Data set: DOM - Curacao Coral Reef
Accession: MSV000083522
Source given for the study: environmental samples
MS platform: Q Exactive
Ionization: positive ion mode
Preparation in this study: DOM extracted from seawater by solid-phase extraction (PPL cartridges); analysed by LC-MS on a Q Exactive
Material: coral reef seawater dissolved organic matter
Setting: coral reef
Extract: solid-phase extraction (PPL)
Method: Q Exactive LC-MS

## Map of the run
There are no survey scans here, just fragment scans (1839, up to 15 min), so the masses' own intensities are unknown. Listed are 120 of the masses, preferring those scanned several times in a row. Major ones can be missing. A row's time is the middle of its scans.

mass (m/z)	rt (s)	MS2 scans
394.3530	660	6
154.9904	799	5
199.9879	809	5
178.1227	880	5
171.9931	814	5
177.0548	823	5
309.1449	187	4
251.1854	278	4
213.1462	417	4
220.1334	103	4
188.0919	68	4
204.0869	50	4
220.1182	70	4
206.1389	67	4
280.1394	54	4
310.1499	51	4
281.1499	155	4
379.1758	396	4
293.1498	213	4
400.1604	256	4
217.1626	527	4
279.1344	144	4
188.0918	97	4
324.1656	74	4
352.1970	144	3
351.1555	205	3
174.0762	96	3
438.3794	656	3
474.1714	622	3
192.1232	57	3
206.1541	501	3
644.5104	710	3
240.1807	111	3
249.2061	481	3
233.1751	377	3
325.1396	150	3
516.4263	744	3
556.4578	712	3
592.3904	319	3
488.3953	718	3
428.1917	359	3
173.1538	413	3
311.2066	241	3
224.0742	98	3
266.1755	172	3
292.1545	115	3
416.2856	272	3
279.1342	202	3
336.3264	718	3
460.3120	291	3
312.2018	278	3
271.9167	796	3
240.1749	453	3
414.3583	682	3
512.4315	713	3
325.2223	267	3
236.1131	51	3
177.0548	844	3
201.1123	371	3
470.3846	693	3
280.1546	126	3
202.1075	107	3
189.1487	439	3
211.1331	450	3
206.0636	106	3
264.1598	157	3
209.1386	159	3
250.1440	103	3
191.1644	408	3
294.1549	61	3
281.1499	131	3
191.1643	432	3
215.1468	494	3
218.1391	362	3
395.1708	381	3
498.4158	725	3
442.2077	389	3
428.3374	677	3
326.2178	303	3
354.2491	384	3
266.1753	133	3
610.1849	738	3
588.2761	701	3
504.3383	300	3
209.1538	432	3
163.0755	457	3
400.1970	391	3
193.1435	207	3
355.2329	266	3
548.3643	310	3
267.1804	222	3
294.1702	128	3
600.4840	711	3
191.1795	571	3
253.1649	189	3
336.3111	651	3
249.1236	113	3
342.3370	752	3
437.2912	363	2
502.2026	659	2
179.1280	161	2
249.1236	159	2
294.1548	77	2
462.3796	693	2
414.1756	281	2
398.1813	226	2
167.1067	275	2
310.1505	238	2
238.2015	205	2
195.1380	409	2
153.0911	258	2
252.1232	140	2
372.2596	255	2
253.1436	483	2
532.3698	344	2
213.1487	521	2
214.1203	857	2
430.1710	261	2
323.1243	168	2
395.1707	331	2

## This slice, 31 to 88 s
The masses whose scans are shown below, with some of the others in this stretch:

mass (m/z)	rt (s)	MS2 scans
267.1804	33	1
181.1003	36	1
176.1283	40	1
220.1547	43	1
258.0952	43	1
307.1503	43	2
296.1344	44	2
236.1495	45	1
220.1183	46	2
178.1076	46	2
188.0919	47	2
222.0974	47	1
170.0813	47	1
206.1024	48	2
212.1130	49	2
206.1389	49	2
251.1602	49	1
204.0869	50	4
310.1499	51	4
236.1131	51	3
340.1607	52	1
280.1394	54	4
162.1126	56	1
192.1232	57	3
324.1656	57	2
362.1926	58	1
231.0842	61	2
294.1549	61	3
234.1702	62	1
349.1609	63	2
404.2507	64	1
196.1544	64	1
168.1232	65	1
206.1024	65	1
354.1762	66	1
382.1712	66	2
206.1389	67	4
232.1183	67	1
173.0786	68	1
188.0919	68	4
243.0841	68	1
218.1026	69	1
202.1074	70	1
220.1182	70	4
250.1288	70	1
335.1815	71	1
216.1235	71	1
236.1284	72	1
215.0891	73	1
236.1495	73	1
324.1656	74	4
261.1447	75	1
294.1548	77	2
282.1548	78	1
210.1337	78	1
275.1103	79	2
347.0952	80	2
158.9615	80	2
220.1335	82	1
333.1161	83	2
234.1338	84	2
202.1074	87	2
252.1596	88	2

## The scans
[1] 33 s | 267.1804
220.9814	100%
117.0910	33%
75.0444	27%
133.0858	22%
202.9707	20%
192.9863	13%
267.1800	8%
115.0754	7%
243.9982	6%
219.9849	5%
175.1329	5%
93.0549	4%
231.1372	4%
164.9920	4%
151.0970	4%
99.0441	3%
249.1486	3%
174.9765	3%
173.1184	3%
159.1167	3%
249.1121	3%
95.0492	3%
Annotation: Composition C12H27O6+; not identified further. This scan alone may not settle the call. Much of the strong signal is not assigned to this ion.

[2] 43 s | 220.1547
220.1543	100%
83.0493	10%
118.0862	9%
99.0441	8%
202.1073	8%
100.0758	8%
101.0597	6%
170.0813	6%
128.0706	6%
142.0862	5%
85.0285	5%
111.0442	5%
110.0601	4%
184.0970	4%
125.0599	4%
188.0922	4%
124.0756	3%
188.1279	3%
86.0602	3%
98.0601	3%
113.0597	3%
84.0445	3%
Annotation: Likely formula C10H21NO4 ([M+H]+, ion C10H22NO4+).
Peaks: 220.1543 precursor; 188.1279 C9H18NO3+ (CH4O lost); 142.0862 C7H12NO2+; 125.0599 C7H9O2+; 124.0756 C7H10NO+; 118.0862 C5H12NO2+ (C5H10O2 lost); 113.0597 C6H9O2+; 111.0442 C6H7O2+; 110.0601 C6H8NO+; 101.0597 C5H9O2+ (C5H13NO2 lost); 100.0758 C5H10NO+ (C5H12O3 lost); 99.0441 C5H7O2+; 98.0601 C5H8NO+; 86.0602 C4H8NO+ (C6H14O3 lost); 85.0285 C4H5O2+; 84.0445 C4H6NO+; 83.0493 C5H7O+

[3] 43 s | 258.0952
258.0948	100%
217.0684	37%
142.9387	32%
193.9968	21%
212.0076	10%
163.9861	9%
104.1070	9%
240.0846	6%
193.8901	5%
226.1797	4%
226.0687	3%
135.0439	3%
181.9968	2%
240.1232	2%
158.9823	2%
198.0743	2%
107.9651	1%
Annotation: Composition C9H17NNaO6+; not identified further. This ion alone may not settle the call.

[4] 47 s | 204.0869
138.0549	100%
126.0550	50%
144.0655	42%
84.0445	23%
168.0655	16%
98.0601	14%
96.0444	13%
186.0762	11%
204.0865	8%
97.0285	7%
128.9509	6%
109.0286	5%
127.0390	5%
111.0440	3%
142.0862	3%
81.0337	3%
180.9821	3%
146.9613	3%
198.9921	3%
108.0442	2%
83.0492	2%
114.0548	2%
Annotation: Composition C8H14NO5+; not identified further. May be an in-source fragment.
Peaks: 204.0865 precursor; 186.0762 C8H12NO4+ (H2O lost); 168.0655 C8H10NO3+ (2 H2O lost); 144.0655 C6H10NO3+ (C2H4O2 lost); 138.0549 C7H8NO2+; 127.0390 C6H7O3+ (C2H7NO2 lost); 126.0550 C6H8NO2+ (C2H6O3 lost); 109.0286 C6H5O2+; 98.0601 C5H8NO+ (C3H6O4 lost); 97.0285 C5H5O2+ (C3H9NO3 lost); 96.0444 C5H6NO+ (C3H8O4 lost); 84.0445 C4H6NO+ (C4H8O4 lost)

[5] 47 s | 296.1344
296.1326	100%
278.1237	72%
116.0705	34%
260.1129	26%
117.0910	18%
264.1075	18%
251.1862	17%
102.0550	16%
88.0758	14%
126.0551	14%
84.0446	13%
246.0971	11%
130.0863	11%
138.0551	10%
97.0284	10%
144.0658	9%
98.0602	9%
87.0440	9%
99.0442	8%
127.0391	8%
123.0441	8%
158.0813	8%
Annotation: Likely formula C11H21NO8 ([M+H]+, ion C11H22NO8+).
Peaks: 296.1326 precursor; 278.1237 C11H20NO7+ (H2O lost); 264.1075 C10H18NO7+ (CH4O lost); 260.1129 C11H18NO6+ (2 H2O lost); 246.0971 C10H16NO6+; 158.0813 C7H12NO3+ (C4H10O5 lost); 144.0658 C6H10NO3+ (C5H12O5 lost); 138.0551 C7H8NO2+; 130.0863 C6H12NO2+ (C5H10O6 lost); 127.0391 C6H7O3+; 126.0551 C6H8NO2+; 123.0441 C7H7O2+; 117.0910 C6H13O2+ (C5H9NO6 lost); 116.0705 C5H10NO2+ (C6H12O6 lost); 102.0550 C4H8NO2+ (C7H14O6 lost); 99.0442 C5H7O2+ (C6H15NO6 lost); 98.0602 C5H8NO+ (C6H14O7 lost); 97.0284 C5H5O2+; 88.0758 C4H10NO+; 87.0440 C4H7O2+; 84.0446 C4H6NO+

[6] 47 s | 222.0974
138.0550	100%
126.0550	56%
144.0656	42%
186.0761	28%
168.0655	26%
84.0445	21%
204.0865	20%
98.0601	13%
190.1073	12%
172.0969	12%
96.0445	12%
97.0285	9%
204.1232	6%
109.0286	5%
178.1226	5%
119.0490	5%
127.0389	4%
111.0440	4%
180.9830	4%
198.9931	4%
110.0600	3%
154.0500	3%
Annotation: Level 2: N-acetylglucosamine | C8H15NO6 | [M+H]+ | CC(O)=NC1C(O)OC(CO)C(O)C1O Could also be N-Acetyl-D-Mannosamine (CC(=O)NC(C=O)C(O)C(O)C(O)CO).
Peaks: 204.0865 C8H14NO5+ (H2O lost); 186.0761 C8H12NO4+ (2 H2O lost); 168.0655 C8H10NO3+ (3 H2O lost); 144.0656 C6H10NO3+ (C2H6O3 lost); 138.0550 C7H8NO2+; 127.0389 C6H7O3+; 126.0550 C6H8NO2+; 109.0286 C6H5O2+; 98.0601 C5H8NO+ (C3H8O5 lost); 97.0285 C5H5O2+; 96.0445 C5H6NO+; 84.0445 C4H6NO+ (C4H10O5 lost)

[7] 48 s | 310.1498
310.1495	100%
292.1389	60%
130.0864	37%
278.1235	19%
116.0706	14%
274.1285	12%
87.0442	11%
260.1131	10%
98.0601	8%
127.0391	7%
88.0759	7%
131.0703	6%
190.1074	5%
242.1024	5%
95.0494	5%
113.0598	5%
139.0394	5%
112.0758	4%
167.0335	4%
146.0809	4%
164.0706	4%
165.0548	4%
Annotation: Composition C12H24NO8+; not identified further.
Peaks: 310.1495 precursor; 292.1389 C12H22NO7+ (H2O lost); 278.1235 C11H20NO7+ (CH4O lost); 274.1285 C12H20NO6+ (2 H2O lost); 260.1131 C11H18NO6+; 242.1024 C11H16NO5+; 190.1074 C8H16NO4+ (C4H8O4 lost); 167.0335 C8H7O4+; 165.0548 C9H9O3+; 164.0706 C9H10NO2+; 146.0809 C6H12NO3+ (C6H12O5 lost); 139.0394 C7H7O3+; 131.0703 C6H11O3+ (C6H13NO5 lost); 130.0864 C6H12NO2+ (C6H12O6 lost); 127.0391 C6H7O3+; 116.0706 C5H10NO2+ (C7H14O6 lost); 113.0598 C6H9O2+ (C6H15NO6 lost); 112.0758 C6H10NO+ (C6H14O7 lost); 98.0601 C5H8NO+; 95.0494 C6H7O+; 88.0759 C4H10NO+; 87.0442 C4H7O2+

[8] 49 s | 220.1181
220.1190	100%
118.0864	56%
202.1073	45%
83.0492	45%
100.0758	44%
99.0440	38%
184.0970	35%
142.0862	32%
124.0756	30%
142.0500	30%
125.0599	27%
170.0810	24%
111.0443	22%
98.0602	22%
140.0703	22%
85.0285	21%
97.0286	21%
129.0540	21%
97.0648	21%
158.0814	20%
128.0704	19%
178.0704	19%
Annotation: Likely formula C9H17NO5 ([M+H]+, ion C9H18NO5+).
Peaks: 220.1190 precursor; 202.1073 C9H16NO4+ (H2O lost); 184.0970 C9H14NO3+ (2 H2O lost); 178.0704 C6H12NO5+ (C3H6 lost); 170.0810 C8H12NO3+; 158.0814 C7H12NO3+ (C2H6O2 lost); 142.0862 C7H12NO2+ (C2H6O3 lost); 142.0500 C6H8NO3+; 140.0703 C7H10NO2+; 129.0540 C6H9O3+ (C3H9NO2 lost); 128.0704 C6H10NO2+ (C3H8O3 lost); 125.0599 C7H9O2+; 124.0756 C7H10NO+; 118.0864 C5H12NO2+ (C4H6O3 lost); 111.0443 C6H7O2+; 100.0758 C5H10NO+ (C4H8O4 lost); 99.0440 C5H7O2+ (C4H11NO3 lost); 98.0602 C5H8NO+ (C4H10O4 lost); 97.0648 C6H9O+ (C3H9NO4 lost); 97.0286 C5H5O2+; 85.0285 C4H5O2+ (C5H13NO3 lost); 83.0492 C5H7O+ (C4H11NO4 lost)

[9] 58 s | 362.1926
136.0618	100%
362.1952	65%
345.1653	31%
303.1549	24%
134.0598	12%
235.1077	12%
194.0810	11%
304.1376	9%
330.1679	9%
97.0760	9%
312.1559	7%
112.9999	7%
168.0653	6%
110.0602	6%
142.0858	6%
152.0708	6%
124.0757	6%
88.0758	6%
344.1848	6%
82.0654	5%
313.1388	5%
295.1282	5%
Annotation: Losses from the precursor: NH3 to 345.1653. Fragments with one fitting formula: 168.0653 C8H10NO3+, 152.0708 C8H10NO2+, 142.0858 C7H12NO2+, 136.0618 C5H6N5+, 124.0757 C7H10NO+, 110.0602 C6H8NO+, 97.0760 C5H9N2+, 88.0758 C4H10NO+, 82.0654 C5H8N+. Commonly read as 136.0618 (protonated adenine), though other structures fit.

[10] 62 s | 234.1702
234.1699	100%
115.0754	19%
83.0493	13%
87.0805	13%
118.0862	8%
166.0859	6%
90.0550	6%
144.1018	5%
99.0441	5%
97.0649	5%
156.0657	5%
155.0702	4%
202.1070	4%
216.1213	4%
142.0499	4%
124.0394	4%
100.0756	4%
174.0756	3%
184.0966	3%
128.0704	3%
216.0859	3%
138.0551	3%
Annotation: Ion formula probably C11H24NO4+.
Peaks: 234.1699 precursor; 144.1018 C7H14NO2+ (C4H10O2 lost); 128.0704 C6H10NO2+; 118.0862 C5H12NO2+ (C6H12O2 lost); 115.0754 C6H11O2+ (C5H13NO2 lost); 100.0756 C5H10NO+ (C6H14O3 lost); 99.0441 C5H7O2+; 97.0649 C6H9O+; 90.0550 C3H8NO2+ (C8H16O2 lost); 87.0805 C5H11O+ (C6H13NO3 lost); 83.0493 C5H7O+

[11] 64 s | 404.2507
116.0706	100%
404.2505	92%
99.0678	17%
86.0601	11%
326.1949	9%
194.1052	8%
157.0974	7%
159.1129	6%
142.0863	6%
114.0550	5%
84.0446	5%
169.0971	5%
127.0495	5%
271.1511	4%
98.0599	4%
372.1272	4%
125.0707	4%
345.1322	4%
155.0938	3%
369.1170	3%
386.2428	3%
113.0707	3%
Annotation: Candidate ion formulas, none certain: C17H34N5O6+, score 0.79. Top candidate: [M+H]+ of C17H33N5O6. If C17H34N5O6+: assigned product ions: 169.0971 C8H13N2O2+, 159.1129 C7H15N2O2+, 157.0974 C7H13N2O2+, 142.0863 C7H12NO2+, 127.0495 C5H7N2O2+, 116.0706 C5H10NO2+, 114.0550 C5H8NO2+, 98.0599 C5H8NO+, 86.0601 C4H8NO+, 84.0446 C4H6NO+.

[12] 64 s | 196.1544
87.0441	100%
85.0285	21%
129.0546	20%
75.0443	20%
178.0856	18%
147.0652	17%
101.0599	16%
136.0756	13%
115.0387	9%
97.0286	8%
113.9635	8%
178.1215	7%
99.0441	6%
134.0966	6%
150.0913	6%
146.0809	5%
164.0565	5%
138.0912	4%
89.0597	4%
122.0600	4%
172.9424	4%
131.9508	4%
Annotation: Likely formula C8H18O4 ([M+NH4]+, ion C8H22NO4+). This scan alone may not settle the call.
Peaks: 101.0599 C5H9O2+; 99.0441 C5H7O2+; 89.0597 C4H9O2+; 87.0441 C4H7O2+; 85.0285 C4H5O2+; 75.0443 C3H7O2+

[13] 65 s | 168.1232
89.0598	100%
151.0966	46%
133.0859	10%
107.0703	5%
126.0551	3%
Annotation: Likely Triethylene glycol, OCCOCCOCCO (C6H14O4, [M+NH4]+).
Peaks: 151.0966 C6H15O4+ (NH3 lost); 133.0859 C6H13O3+ (H2O + NH3 lost); 107.0703 C4H11O3+ (*OCCOCCO); 89.0598 C4H9O2+ (*CCOCCO)
Ranked candidates for C6H14O4 [M+NH4]+: Triethylene glycol, OCCOCCOCCO: 0.81; other: 0.19

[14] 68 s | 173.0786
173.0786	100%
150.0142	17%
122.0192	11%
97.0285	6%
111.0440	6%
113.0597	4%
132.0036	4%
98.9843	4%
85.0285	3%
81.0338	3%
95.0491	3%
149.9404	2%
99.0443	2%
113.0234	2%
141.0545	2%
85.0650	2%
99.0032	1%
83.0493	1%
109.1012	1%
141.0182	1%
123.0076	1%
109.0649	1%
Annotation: Elutes with scan 13, and the two masses fit one molecule, C6H14O4, as [M+NH4]+ there and [M+Na]+ here. That would make the ion C6H14NaO4+.

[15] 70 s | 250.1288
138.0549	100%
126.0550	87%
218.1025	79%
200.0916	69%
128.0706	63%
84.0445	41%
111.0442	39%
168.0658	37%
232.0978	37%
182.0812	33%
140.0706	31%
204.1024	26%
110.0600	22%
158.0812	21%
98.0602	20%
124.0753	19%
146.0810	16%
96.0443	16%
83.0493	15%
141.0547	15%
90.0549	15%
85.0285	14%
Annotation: Likely formula C10H19NO6 ([M+H]+, ion C10H20NO6+).
Peaks: 218.1025 C9H16NO5+ (CH4O lost); 200.0916 C9H14NO4+; 182.0812 C9H12NO3+; 168.0658 C8H10NO3+; 158.0812 C7H12NO3+ (C3H8O3 lost); 146.0810 C6H12NO3+ (C4H8O3 lost); 141.0547 C7H9O3+; 140.0706 C7H10NO2+; 138.0549 C7H8NO2+; 128.0706 C6H10NO2+ (C4H10O4 lost); 126.0550 C6H8NO2+; 124.0753 C7H10NO+; 111.0442 C6H7O2+; 110.0600 C6H8NO+; 98.0602 C5H8NO+ (C5H12O5 lost); 96.0443 C5H6NO+; 90.0549 C3H8NO2+ (C7H12O4 lost); 85.0285 C4H5O2+ (C6H15NO4 lost); 84.0445 C4H6NO+ (C6H14O5 lost); 83.0493 C5H7O+ (C5H13NO5 lost)

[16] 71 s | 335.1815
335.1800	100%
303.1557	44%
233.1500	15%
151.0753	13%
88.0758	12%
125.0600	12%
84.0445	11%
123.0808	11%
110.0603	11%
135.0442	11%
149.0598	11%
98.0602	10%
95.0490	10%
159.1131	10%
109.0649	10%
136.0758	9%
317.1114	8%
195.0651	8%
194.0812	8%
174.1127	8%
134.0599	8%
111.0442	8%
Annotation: Candidate ion formulas, none certain: C14H27N2O7+, score 0.52. If C14H27N2O7+: fragment formulas: 303.1557 C13H23N2O6+, 233.1500 C10H21N2O4+, 174.1127 C8H16NO3+, 159.1131 C7H15N2O2+, 151.0753 C9H11O2+, 149.0598 C9H9O2+, 136.0758 C8H10NO+, 135.0442 C8H7O2+, 134.0599 C8H8NO+, 125.0600 C7H9O2+, 123.0808 C8H11O+, 111.0442 C6H7O2+, 110.0603 C6H8NO+, 109.0649 C7H9O+, 98.0602 C5H8NO+, 95.0490 C6H7O+, 88.0758 C4H10NO+, 84.0445 C4H6NO+. Losses from the precursor: CH4O to 303.1557.

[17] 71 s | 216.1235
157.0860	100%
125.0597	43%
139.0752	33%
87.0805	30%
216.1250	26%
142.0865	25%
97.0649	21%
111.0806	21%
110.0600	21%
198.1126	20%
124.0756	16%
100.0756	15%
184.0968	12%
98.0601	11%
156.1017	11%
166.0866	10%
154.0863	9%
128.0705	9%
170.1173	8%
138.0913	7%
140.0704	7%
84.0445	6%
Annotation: Likely formula C10H17NO4 ([M+H]+, ion C10H18NO4+).
Peaks: 216.1250 precursor; 198.1126 C10H16NO3+ (H2O lost); 184.0968 C9H14NO3+ (CH4O lost); 170.1173 C9H16NO2+ (CH2O2 lost); 166.0866 C9H12NO2+; 157.0860 C8H13O3+ (C2H5NO lost); 156.1017 C8H14NO2+ (C2H4O2 lost); 154.0863 C8H12NO2+ (C2H6O2 lost); 142.0865 C7H12NO2+ (C3H6O2 lost); 140.0704 C7H10NO2+ (C3H8O2 lost); 139.0752 C8H11O2+ (C2H7NO2 lost); 138.0913 C8H12NO+ (C2H6O3 lost); 128.0705 C6H10NO2+ (C4H8O2 lost); 125.0597 C7H9O2+ (C3H9NO2 lost); 124.0756 C7H10NO+ (C3H8O3 lost); 111.0806 C7H11O+ (C3H7NO3 lost); 110.0600 C6H8NO+ (C4H10O3 lost); 100.0756 C5H10NO+ (C5H8O3 lost); 98.0601 C5H8NO+ (C5H10O3 lost); 97.0649 C6H9O+ (C4H9NO3 lost); 87.0805 C5H11O+ (C5H7NO3 lost); 84.0445 C4H6NO+ (C6H12O3 lost)

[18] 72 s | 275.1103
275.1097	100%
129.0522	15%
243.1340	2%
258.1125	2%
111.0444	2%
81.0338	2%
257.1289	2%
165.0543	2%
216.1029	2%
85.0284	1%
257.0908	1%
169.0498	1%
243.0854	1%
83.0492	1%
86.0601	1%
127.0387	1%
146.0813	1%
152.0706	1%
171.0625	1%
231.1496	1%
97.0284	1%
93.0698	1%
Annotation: Ion formula probably C10H20NaO7+.
Peaks: 275.1097 precursor; 171.0625 C6H12NaO4+ (C4H8O3 lost); 169.0498 C8H9O4+; 165.0543 C9H9O3+; 129.0522 C4H10NaO3+ (C6H10O4 lost); 127.0387 C6H7O3+; 111.0444 C6H7O2+; 97.0284 C5H5O2+; 93.0698 C7H9+; 85.0284 C4H5O2+; 83.0492 C5H7O+; 81.0338 C5H5O+

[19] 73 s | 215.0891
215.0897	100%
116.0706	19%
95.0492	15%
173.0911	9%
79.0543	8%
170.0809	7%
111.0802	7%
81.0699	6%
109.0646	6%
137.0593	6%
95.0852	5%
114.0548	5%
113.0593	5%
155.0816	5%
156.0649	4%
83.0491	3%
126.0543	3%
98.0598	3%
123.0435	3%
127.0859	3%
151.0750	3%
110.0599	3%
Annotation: Likely formula C8H16O5 ([M+Na]+, ion C8H16NaO5+).

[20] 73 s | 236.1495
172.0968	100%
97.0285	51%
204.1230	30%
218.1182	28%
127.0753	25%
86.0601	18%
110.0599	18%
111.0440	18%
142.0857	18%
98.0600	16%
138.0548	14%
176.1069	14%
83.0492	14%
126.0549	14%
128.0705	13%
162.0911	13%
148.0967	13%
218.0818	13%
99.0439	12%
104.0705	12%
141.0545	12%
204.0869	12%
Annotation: Ion formula probably C10H22NO5+.
Peaks: 204.1230 C9H18NO4+ (CH4O lost); 172.0968 C8H14NO3+; 148.0967 C6H14NO3+ (C4H8O2 lost); 142.0857 C7H12NO2+; 141.0545 C7H9O3+; 138.0548 C7H8NO2+; 128.0705 C6H10NO2+; 127.0753 C7H11O2+; 126.0549 C6H8NO2+; 111.0440 C6H7O2+; 110.0599 C6H8NO+; 104.0705 C4H10NO2+ (C6H12O3 lost); 99.0439 C5H7O2+; 98.0600 C5H8NO+; 97.0285 C5H5O2+; 86.0601 C4H8NO+ (C6H14O4 lost); 83.0492 C5H7O+

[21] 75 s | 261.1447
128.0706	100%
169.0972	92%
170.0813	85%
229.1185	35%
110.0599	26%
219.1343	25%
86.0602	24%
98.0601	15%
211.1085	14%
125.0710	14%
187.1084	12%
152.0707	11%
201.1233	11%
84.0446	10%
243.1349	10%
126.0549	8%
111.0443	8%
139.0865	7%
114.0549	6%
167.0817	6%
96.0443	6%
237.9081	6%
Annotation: Likely formula C11H20N2O5 ([M+H]+, ion C11H21N2O5+).
Peaks: 243.1349 C11H19N2O4+ (H2O lost); 229.1185 C10H17N2O4+ (CH4O lost); 219.1343 C9H19N2O4+ (C2H2O lost); 211.1085 C10H15N2O3+; 201.1233 C9H17N2O3+ (C2H4O2 lost); 187.1084 C8H15N2O3+ (C3H6O2 lost); 170.0813 C8H12NO3+ (C3H9NO2 lost); 169.0972 C8H13N2O2+ (C3H8O3 lost); 167.0817 C8H11N2O2+; 152.0707 C8H10NO2+; 139.0865 C7H11N2O+ (C4H10O4 lost); 128.0706 C6H10NO2+ (C5H11NO3 lost); 126.0549 C6H8NO2+ (C5H13NO3 lost); 125.0710 C6H9N2O+ (C5H12O4 lost); 114.0549 C5H8NO2+ (C6H13NO3 lost); 111.0443 C6H7O2+ (C5H14N2O3 lost); 110.0599 C6H8NO+ (C5H13NO4 lost); 98.0601 C5H8NO+ (C6H13NO4 lost); 96.0443 C5H6NO+ (C6H15NO4 lost); 86.0602 C4H8NO+ (C7H13NO4 lost); 84.0446 C4H6NO+ (C7H15NO4 lost)

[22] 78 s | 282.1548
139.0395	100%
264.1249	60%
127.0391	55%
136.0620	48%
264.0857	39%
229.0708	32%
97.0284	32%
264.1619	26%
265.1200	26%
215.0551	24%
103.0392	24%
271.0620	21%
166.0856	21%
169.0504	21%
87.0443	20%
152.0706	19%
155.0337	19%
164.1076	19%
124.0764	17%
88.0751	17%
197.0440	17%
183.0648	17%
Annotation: Ion formula probably C11H24NO7+.
Peaks: 183.0648 C9H11O4+; 169.0504 C8H9O4+; 166.0856 C9H12NO2+; 164.1076 C10H14NO+; 155.0337 C7H7O4+; 152.0706 C8H10NO2+; 139.0395 C7H7O3+; 127.0391 C6H7O3+; 124.0764 C7H10NO+; 103.0392 C4H7O3+ (C7H17NO4 lost); 97.0284 C5H5O2+; 88.0751 C4H10NO+ (C7H14O6 lost); 87.0443 C4H7O2+ (C7H17NO5 lost)

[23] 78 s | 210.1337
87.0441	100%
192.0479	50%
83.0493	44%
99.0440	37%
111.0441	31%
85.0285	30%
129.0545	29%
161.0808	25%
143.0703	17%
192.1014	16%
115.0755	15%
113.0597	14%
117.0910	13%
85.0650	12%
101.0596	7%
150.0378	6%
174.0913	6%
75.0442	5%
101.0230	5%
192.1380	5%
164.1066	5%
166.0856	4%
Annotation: Likely formula C8H16O5 ([M+NH4]+, ion C8H20NO5+).
Peaks: 161.0808 C7H13O4+; 143.0703 C7H11O3+; 129.0545 C6H9O3+; 117.0910 C6H13O2+ (C2H7NO3 lost); 115.0755 C6H11O2+; 113.0597 C6H9O2+; 111.0441 C6H7O2+; 101.0596 C5H9O2+; 101.0230 C4H5O3+; 99.0440 C5H7O2+; 87.0441 C4H7O2+; 85.0650 C5H9O+; 85.0285 C4H5O2+; 83.0493 C5H7O+; 75.0442 C3H7O2+ (C5H13NO3 lost)

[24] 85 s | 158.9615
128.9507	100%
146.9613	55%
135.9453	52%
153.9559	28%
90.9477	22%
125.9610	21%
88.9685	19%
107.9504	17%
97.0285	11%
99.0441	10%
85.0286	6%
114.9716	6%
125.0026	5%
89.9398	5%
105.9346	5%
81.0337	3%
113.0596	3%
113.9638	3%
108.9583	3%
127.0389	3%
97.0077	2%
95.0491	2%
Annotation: Reads as salt cluster ion.

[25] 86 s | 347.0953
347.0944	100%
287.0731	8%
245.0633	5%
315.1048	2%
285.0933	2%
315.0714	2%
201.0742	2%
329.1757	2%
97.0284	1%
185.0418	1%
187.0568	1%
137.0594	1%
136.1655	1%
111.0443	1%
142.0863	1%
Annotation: [M+Na]+ of C12H20O10; probably CC(O)(CC(=O)O)CC(=O)OCC1OC(O)C(O)C(O)C1O or a near isomer.
Peaks: 347.0944 precursor; 287.0731 C10H16NaO8+ (C2H4O2 lost); 245.0633 C8H14NaO7+ (C4H6O3 lost); 201.0742 C7H14NaO5+ (C5H6O5 lost); 187.0568 C6H12NaO5+ (C6H8O5 lost); 185.0418 C6H10NaO5+ (C6H10O5 lost); 137.0594 C8H9O2+; 111.0443 C6H7O2+; 97.0284 C5H5O2+

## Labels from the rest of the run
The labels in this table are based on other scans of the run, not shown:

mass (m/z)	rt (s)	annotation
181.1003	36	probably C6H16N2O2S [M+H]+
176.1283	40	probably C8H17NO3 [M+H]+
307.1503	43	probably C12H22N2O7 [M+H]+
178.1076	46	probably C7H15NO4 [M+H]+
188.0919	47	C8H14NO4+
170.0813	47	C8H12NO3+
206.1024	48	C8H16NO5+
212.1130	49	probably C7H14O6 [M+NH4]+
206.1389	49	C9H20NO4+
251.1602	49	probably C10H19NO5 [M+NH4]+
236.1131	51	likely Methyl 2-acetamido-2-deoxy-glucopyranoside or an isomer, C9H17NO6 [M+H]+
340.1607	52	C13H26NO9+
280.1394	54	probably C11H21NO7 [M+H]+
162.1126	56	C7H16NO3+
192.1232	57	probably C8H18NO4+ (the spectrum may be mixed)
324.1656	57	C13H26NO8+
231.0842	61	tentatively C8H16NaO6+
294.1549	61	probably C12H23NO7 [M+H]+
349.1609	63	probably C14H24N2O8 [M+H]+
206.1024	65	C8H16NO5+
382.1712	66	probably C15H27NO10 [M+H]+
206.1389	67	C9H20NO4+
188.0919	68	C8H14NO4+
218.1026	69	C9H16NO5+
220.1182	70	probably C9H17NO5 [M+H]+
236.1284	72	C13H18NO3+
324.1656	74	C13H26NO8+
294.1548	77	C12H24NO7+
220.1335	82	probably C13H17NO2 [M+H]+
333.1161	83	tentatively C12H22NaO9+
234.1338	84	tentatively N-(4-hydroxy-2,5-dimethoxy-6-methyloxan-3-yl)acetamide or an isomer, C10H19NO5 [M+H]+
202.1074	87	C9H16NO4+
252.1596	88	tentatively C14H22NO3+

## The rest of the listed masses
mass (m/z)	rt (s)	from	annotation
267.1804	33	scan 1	probably C12H27O6+ (the spectrum may be mixed)
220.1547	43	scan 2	probably C10H21NO4 [M+H]+
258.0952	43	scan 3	probably C9H17NNaO6+
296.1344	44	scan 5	probably C11H21NO8 [M+H]+
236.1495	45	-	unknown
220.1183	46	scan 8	probably C9H17NO5 [M+H]+
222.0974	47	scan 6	putatively N-acetylglucosamine or an isomer, C8H15NO6 [M+H]+
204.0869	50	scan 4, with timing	probably [M+H-H2O]+ of the molecule that gives 222.0974 (putatively N-acetylglucosamine or an isomer)
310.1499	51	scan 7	C12H24NO8+
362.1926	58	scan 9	unknown
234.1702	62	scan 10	tentatively C11H24NO4+
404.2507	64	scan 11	unknown
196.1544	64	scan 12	probably C8H18O4 [M+NH4]+
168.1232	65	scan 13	likely Triethylene glycol, C6H14O4 [M+NH4]+, usually a lab contaminant
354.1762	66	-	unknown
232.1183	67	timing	probably [M+H-H2O]+ of the molecule that gives 250.1288 (C10H19NO6)
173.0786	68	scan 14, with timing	probably [M+Na]+ of the molecule that gives 168.1232 (likely Triethylene glycol), usually a lab contaminant
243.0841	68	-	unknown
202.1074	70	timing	probably [M+H-H2O]+ of the molecule that gives 220.1182 (C9H17NO5)
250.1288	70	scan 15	probably C10H19NO6 [M+H]+
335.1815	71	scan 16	unknown
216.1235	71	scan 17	probably C10H17NO4 [M+H]+
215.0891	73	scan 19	probably C8H16O5 [M+Na]+
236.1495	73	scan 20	tentatively C10H22NO5+
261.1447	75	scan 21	probably C11H20N2O5 [M+H]+
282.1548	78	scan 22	tentatively C11H24NO7+
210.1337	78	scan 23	probably C8H16O5 [M+NH4]+
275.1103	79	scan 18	tentatively C10H20NaO7+
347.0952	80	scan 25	likely CC(O)(CC(=O)O)CC(=O)OCC1OC(O)C(O)C(O)C1O or an isomer, C12H20O10 [M+Na]+
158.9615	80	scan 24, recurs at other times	probably a salt cluster ion (perhaps background, or a peak's tail)

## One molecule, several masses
- At 47 s, 2 masses probably come from one molecule, putatively N-acetylglucosamine or an isomer (C8H15NO6): 222.0974 [M+H]+ and 204.0869 [M+H-H2O]+.
- At 65 s, 2 masses probably come from one molecule, likely Triethylene glycol (C6H14O4), usually a lab contaminant: 168.1232 [M+NH4]+ and 173.0786 [M+Na]+.
- At 70 s, 2 masses probably come from one molecule, C9H17NO5: 220.1182 [M+H]+ and 202.1074 [M+H-H2O]+.
- At 70 s, 2 masses probably come from one molecule, C10H19NO6: 250.1288 [M+H]+ and 232.1183 [M+H-H2O]+.